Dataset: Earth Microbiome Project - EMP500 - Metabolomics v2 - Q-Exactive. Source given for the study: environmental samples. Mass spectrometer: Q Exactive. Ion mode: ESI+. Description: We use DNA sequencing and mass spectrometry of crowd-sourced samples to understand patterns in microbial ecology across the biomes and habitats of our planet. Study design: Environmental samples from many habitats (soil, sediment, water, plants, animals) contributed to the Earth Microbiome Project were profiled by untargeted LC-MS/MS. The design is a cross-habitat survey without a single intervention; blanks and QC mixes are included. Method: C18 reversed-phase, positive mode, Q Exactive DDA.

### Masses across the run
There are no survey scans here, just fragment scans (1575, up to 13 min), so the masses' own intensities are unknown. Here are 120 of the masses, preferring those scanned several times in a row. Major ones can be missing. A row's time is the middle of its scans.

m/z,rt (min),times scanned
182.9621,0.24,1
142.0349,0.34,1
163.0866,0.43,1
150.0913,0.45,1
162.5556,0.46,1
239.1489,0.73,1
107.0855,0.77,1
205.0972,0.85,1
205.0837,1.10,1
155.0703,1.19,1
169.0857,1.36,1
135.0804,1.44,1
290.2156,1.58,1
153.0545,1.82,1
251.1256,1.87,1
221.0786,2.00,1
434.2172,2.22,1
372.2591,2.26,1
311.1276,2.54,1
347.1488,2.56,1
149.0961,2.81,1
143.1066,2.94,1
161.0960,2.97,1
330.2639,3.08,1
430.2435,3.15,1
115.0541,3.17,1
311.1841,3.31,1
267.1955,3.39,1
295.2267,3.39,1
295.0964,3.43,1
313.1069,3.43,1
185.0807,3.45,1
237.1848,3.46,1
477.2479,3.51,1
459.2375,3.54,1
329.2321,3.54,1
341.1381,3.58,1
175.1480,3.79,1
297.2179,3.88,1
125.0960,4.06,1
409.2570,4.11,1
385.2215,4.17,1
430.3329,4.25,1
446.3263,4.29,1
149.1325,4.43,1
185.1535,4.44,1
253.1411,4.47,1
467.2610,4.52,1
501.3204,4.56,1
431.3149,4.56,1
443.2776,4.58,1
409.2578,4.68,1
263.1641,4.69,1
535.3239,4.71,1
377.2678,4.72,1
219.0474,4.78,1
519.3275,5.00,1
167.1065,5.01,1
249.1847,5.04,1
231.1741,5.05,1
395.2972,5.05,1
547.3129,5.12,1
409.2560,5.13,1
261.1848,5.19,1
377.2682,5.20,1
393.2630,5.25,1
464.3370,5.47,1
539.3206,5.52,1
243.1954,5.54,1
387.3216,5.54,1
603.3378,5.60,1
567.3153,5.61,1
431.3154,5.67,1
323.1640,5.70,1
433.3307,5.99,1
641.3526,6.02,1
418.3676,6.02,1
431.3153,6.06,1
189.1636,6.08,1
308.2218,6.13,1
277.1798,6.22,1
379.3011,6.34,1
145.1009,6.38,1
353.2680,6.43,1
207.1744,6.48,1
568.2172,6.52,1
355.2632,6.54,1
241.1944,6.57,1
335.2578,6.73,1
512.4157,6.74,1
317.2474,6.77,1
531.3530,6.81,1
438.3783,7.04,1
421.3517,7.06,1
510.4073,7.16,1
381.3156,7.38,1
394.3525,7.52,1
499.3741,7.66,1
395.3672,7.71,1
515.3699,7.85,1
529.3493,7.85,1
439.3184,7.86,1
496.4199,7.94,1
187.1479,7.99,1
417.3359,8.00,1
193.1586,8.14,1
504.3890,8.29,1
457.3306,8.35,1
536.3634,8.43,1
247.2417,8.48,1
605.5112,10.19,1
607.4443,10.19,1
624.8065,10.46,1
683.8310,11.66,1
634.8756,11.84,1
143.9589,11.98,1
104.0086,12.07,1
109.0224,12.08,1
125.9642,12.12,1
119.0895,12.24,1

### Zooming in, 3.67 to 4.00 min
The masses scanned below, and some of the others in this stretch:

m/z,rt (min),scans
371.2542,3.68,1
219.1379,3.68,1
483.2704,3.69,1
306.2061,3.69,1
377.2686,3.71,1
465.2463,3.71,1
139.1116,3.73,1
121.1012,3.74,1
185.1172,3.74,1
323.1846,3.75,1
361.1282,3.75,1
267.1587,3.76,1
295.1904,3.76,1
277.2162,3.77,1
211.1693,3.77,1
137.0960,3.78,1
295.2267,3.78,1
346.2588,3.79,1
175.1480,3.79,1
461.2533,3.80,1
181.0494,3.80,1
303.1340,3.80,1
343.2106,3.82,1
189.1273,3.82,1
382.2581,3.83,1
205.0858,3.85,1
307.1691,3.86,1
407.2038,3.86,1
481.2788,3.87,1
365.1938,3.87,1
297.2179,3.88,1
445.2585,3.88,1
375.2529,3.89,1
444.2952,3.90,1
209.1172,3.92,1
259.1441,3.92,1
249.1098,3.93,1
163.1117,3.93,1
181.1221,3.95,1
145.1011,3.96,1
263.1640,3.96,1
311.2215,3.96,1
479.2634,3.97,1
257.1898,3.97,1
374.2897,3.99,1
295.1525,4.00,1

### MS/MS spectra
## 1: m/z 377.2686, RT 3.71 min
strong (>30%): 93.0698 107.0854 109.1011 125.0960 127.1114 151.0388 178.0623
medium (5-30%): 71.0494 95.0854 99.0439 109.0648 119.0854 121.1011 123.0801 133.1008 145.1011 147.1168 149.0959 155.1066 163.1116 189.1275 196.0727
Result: Assigned product ions: 151.0388 C8H7O3+, 125.0960 C8H13O+, 109.1011 C8H13+. Composition C23H37O4+; not identified further. Estimated probability 1.00.

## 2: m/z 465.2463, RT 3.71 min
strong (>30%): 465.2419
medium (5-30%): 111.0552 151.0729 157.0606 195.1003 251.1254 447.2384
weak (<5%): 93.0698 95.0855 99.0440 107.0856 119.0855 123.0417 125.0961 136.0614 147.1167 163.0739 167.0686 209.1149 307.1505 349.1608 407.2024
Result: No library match. No confident formula. Small ions: 157.0606 C6H9N2O3+, 147.1167 C11H15+, 136.0614 C5H6N5+, 111.0552 C5H7N2O+, 95.0855 C7H11+.

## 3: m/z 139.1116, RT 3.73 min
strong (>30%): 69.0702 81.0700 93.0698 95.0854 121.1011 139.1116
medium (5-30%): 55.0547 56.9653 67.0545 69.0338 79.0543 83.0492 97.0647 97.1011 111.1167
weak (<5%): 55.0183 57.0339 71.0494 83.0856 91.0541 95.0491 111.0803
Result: Composition C9H15O+; not identified further. Estimated probability 1.00.

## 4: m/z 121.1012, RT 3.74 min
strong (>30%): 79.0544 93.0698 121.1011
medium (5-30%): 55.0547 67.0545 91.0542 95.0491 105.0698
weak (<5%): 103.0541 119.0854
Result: Composition C9H13+; not identified further. May be an in-source fragment. Estimated probability 1.00.

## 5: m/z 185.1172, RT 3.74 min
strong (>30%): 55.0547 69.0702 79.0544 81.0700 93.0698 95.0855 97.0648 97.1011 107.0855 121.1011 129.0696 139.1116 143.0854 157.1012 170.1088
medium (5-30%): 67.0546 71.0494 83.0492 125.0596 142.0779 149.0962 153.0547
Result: Likely formula C10H16O3 ([M+H]+, ion C10H17O3+). Estimated probability 0.71.
Ranked candidates: 0.07 Sebacic acid, O=C(O)CCCCCCCCC(=O)O as [M+H-H2O]+ | 0.07 oxacycloundecane-2,3-dione, O=C1CCCCCCCCOC1=O as [M+H]+ | 0.05 9-methyloxecane-2,8-dione, CC1COC(=O)CCCCCC1=O as [M+H]+ | 0.04 oxacycloundecane-2,11-dione, O=C1CCCCCCCCC(=O)O1 as [M+H]+ | 0.03 3-pentyloxane-2,6-dione, CCCCCC1CCC(=O)OC1=O as [M+H]+ | 0.74 something else

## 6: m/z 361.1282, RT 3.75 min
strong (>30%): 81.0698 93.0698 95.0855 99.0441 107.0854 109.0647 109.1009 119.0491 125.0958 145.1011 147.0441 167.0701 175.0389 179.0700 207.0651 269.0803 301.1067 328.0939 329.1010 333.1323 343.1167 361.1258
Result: Composition C19H21O7+; not identified further. Estimated probability 1.00.

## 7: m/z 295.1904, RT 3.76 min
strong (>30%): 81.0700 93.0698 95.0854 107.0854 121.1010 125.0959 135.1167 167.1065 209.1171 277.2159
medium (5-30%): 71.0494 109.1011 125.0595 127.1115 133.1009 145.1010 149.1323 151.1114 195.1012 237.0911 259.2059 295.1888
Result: Assigned product ions: 209.1171 C12H17O3+, 107.0854 C8H11+. Composition C17H27O4+; not identified further. Estimated probability 1.00.

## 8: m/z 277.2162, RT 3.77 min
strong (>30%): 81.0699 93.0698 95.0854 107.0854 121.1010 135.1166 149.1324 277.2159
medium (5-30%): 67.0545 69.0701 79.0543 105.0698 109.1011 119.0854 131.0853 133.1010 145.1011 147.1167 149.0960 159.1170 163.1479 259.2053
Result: Composition C18H29O2+; not identified further. Estimated probability 1.00.

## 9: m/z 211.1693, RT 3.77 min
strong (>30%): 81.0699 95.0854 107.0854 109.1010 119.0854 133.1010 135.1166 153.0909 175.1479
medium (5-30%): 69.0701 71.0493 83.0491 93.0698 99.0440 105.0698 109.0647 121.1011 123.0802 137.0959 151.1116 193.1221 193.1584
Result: Composition C13H23O2+; not identified further. Estimated probability 1.00.

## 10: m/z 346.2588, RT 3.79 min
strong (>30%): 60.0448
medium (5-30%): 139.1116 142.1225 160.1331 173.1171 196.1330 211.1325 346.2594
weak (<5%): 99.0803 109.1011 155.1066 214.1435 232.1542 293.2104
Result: Best ion formula, uncertain: C18H36NO5+. This scan alone may not settle the call. Estimated probability 0.82.

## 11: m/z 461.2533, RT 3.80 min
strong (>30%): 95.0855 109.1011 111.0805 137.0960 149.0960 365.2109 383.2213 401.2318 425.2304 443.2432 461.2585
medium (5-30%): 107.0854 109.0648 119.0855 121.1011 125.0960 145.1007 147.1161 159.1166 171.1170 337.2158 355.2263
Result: Assigned product ions: 443.2432 C26H35O6+, 383.2213 C24H31O4+, 365.2109 C24H29O3+. Composition C26H37O7+; not identified further. Estimated probability 1.00.

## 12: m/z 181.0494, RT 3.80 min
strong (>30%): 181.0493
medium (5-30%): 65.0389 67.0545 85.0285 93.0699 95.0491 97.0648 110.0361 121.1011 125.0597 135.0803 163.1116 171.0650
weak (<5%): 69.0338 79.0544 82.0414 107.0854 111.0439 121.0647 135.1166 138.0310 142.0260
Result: Tentatively Syringic acid, COc1cc(C(=O)O)cc(OC)c1O (C9H10O5, [M+H-H2O]+). Estimated probability 0.56.
Ranked candidates for C9H10O5 [M+H-H2O]+: 0.56 Syringic acid, COc1cc(C(=O)O)cc(OC)c1O | 0.05 3-Hydroxy-4,5-dimethoxybenzoic acid, COc1cc(C(=O)O)cc(O)c1OC | 0.39 something else

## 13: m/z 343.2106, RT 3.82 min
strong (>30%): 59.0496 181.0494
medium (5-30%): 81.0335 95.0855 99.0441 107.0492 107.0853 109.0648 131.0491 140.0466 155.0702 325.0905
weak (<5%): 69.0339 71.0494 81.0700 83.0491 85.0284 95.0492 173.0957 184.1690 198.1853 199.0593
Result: Best ion formula, uncertain: C18H31O6+. Another ion of the same compound would help confirm this. Estimated probability 0.73.

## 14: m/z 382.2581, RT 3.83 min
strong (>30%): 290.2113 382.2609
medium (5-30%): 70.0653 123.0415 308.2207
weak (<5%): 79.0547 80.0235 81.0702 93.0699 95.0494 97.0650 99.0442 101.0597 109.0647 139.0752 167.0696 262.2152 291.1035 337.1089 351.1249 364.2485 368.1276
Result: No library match. No confident formula. Small ions: 109.0647 C7H9O+, 99.0442 C5H7O2+, 97.0650 C6H9O+, 93.0699 C7H9+, 70.0653 C4H8N+.

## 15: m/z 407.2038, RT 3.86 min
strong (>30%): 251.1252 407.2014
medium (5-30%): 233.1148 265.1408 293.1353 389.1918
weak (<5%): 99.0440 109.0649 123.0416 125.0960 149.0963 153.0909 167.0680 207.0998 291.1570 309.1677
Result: Likely formula C20H32O7 ([M+Na]+, ion C20H32NaO7+). This scan alone may not settle the call. Estimated probability 0.87.

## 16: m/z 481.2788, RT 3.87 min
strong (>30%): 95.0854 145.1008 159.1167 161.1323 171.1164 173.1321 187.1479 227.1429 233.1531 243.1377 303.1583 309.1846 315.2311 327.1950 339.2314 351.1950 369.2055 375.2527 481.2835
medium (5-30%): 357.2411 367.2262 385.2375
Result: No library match. Candidate ion formulas, none certain: C26H41O8+, score 0.61. The first would be C26H40O8 as [M+H]+. Small ions: 173.1321 C13H17+, 171.1164 C13H15+, 161.1323 C12H17+, 159.1167 C12H15+, 95.0854 C7H11+.

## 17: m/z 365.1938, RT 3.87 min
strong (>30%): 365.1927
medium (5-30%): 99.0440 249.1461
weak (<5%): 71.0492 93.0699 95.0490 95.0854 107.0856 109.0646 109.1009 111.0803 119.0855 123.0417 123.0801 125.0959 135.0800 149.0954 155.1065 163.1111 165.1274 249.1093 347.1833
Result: Best ion formula, uncertain: C18H30NaO6+. Estimated probability 0.56.

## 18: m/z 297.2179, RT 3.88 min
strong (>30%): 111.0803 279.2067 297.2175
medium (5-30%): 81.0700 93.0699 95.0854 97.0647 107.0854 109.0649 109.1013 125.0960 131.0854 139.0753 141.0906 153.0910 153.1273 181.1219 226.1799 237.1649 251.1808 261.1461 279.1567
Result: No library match. Candidate ion formulas, none certain: C16H29N2O3+, score 0.71. The first would be C16H28N2O3 as [M+H]+. Losses from the precursor: H2O to 279.2067. Small ions: 153.0910 C9H13O2+, 111.0803 C7H11O+, 109.0649 C7H9O+, 107.0854 C8H11+, 81.0700 C6H9+.

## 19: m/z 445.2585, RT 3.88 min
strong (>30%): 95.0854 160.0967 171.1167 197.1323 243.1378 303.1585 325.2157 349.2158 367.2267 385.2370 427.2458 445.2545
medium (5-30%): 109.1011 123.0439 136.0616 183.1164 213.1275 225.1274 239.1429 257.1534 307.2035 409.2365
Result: Composition C26H37O6+; not identified further. Estimated probability 1.00.

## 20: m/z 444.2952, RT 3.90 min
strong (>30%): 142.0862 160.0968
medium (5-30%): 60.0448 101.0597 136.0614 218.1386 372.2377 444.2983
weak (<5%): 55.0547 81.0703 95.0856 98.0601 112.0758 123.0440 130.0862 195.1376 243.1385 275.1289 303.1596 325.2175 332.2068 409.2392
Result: Likely formula C23H41NO7 ([M+H]+, ion C23H42NO7+). This scan alone may not settle the call. Estimated probability 0.76.

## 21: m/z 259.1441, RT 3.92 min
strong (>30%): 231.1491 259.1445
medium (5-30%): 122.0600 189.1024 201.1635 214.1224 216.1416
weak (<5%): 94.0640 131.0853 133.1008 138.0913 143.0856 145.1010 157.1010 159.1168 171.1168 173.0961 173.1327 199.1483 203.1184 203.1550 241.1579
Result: Likely formula C15H18N2O2 ([M+H]+, ion C15H19N2O2+). Estimated probability 0.86.

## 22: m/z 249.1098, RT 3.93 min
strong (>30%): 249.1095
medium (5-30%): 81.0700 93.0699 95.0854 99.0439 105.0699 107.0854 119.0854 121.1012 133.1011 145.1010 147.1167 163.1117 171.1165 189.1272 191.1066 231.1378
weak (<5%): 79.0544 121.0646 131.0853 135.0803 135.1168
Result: Likely formula C12H18O4 ([M+Na]+, ion C12H18NaO4+). Estimated probability 0.80.

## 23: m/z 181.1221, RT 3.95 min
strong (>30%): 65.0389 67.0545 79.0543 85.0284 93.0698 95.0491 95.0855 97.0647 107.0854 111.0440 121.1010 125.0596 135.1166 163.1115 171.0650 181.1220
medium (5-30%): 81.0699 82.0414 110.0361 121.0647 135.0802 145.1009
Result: Likely formula C11H16O2 ([M+H]+, ion C11H17O2+). Estimated probability 0.79.

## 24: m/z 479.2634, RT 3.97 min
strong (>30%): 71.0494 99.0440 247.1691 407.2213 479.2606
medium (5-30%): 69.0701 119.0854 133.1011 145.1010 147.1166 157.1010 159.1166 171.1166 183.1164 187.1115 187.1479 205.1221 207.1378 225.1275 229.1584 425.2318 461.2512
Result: Peaks explained: 425.2318 C26H33O5+, 407.2213 C26H31O4+, 247.1691 C16H23O2+, 205.1221 C13H17O2+, 99.0440 C5H7O2+, 71.0494 C4H7O+. Composition C26H39O8+; not identified further. Estimated probability 0.99.

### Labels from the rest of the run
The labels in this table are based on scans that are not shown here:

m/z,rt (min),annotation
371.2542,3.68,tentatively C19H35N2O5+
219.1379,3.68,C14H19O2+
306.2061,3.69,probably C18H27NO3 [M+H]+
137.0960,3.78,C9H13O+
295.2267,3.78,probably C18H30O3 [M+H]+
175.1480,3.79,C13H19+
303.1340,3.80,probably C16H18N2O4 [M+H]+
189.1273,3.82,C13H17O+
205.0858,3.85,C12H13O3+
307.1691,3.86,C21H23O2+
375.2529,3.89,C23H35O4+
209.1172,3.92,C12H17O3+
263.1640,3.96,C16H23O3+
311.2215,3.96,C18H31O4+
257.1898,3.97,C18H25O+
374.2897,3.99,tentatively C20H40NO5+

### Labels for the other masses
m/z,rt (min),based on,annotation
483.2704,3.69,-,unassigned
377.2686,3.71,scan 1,C23H37O4+
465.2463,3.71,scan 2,unassigned
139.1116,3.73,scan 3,C9H15O+
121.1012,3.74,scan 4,C9H13+
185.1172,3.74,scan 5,probably C10H16O3 [M+H]+
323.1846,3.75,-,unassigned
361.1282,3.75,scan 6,C19H21O7+
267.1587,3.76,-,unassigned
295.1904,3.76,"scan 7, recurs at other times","C17H27O4+ (perhaps background, or a peak's tail)"
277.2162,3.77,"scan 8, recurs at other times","C18H29O2+ (perhaps background, or a peak's tail)"
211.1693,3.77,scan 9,C13H23O2+
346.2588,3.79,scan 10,tentatively C18H36NO5+
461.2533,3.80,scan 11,C26H37O7+
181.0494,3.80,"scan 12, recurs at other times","tentatively Syringic acid, C9H10O5 [M+H-H2O]+ (perhaps background, or a peak's tail)"
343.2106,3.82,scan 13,tentatively C18H31O6+
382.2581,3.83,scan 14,unassigned
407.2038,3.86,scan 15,probably C20H32O7 [M+Na]+
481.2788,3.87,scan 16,unassigned
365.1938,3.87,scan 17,tentatively C18H30NaO6+
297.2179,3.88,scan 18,unassigned
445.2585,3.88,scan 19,C26H37O6+
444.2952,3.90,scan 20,probably C23H41NO7 [M+H]+
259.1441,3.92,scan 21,probably C15H18N2O2 [M+H]+
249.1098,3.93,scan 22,probably C12H18O4 [M+Na]+
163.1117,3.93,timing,probably [M+H-H2O]+ of the molecule that gives 181.1221 (C11H16O2)
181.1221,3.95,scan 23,probably C11H16O2 [M+H]+
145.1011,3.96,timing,probably [M+H-2H2O]+ of the molecule that gives 181.1221 (C11H16O2)
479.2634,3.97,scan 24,C26H39O8+
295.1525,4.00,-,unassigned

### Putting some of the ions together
- At 3.95 min, 3 masses probably come from one molecule, C11H16O2: 181.1221 [M+H]+, 163.1117 [M+H-H2O]+ and 145.1011 [M+H-2H2O]+.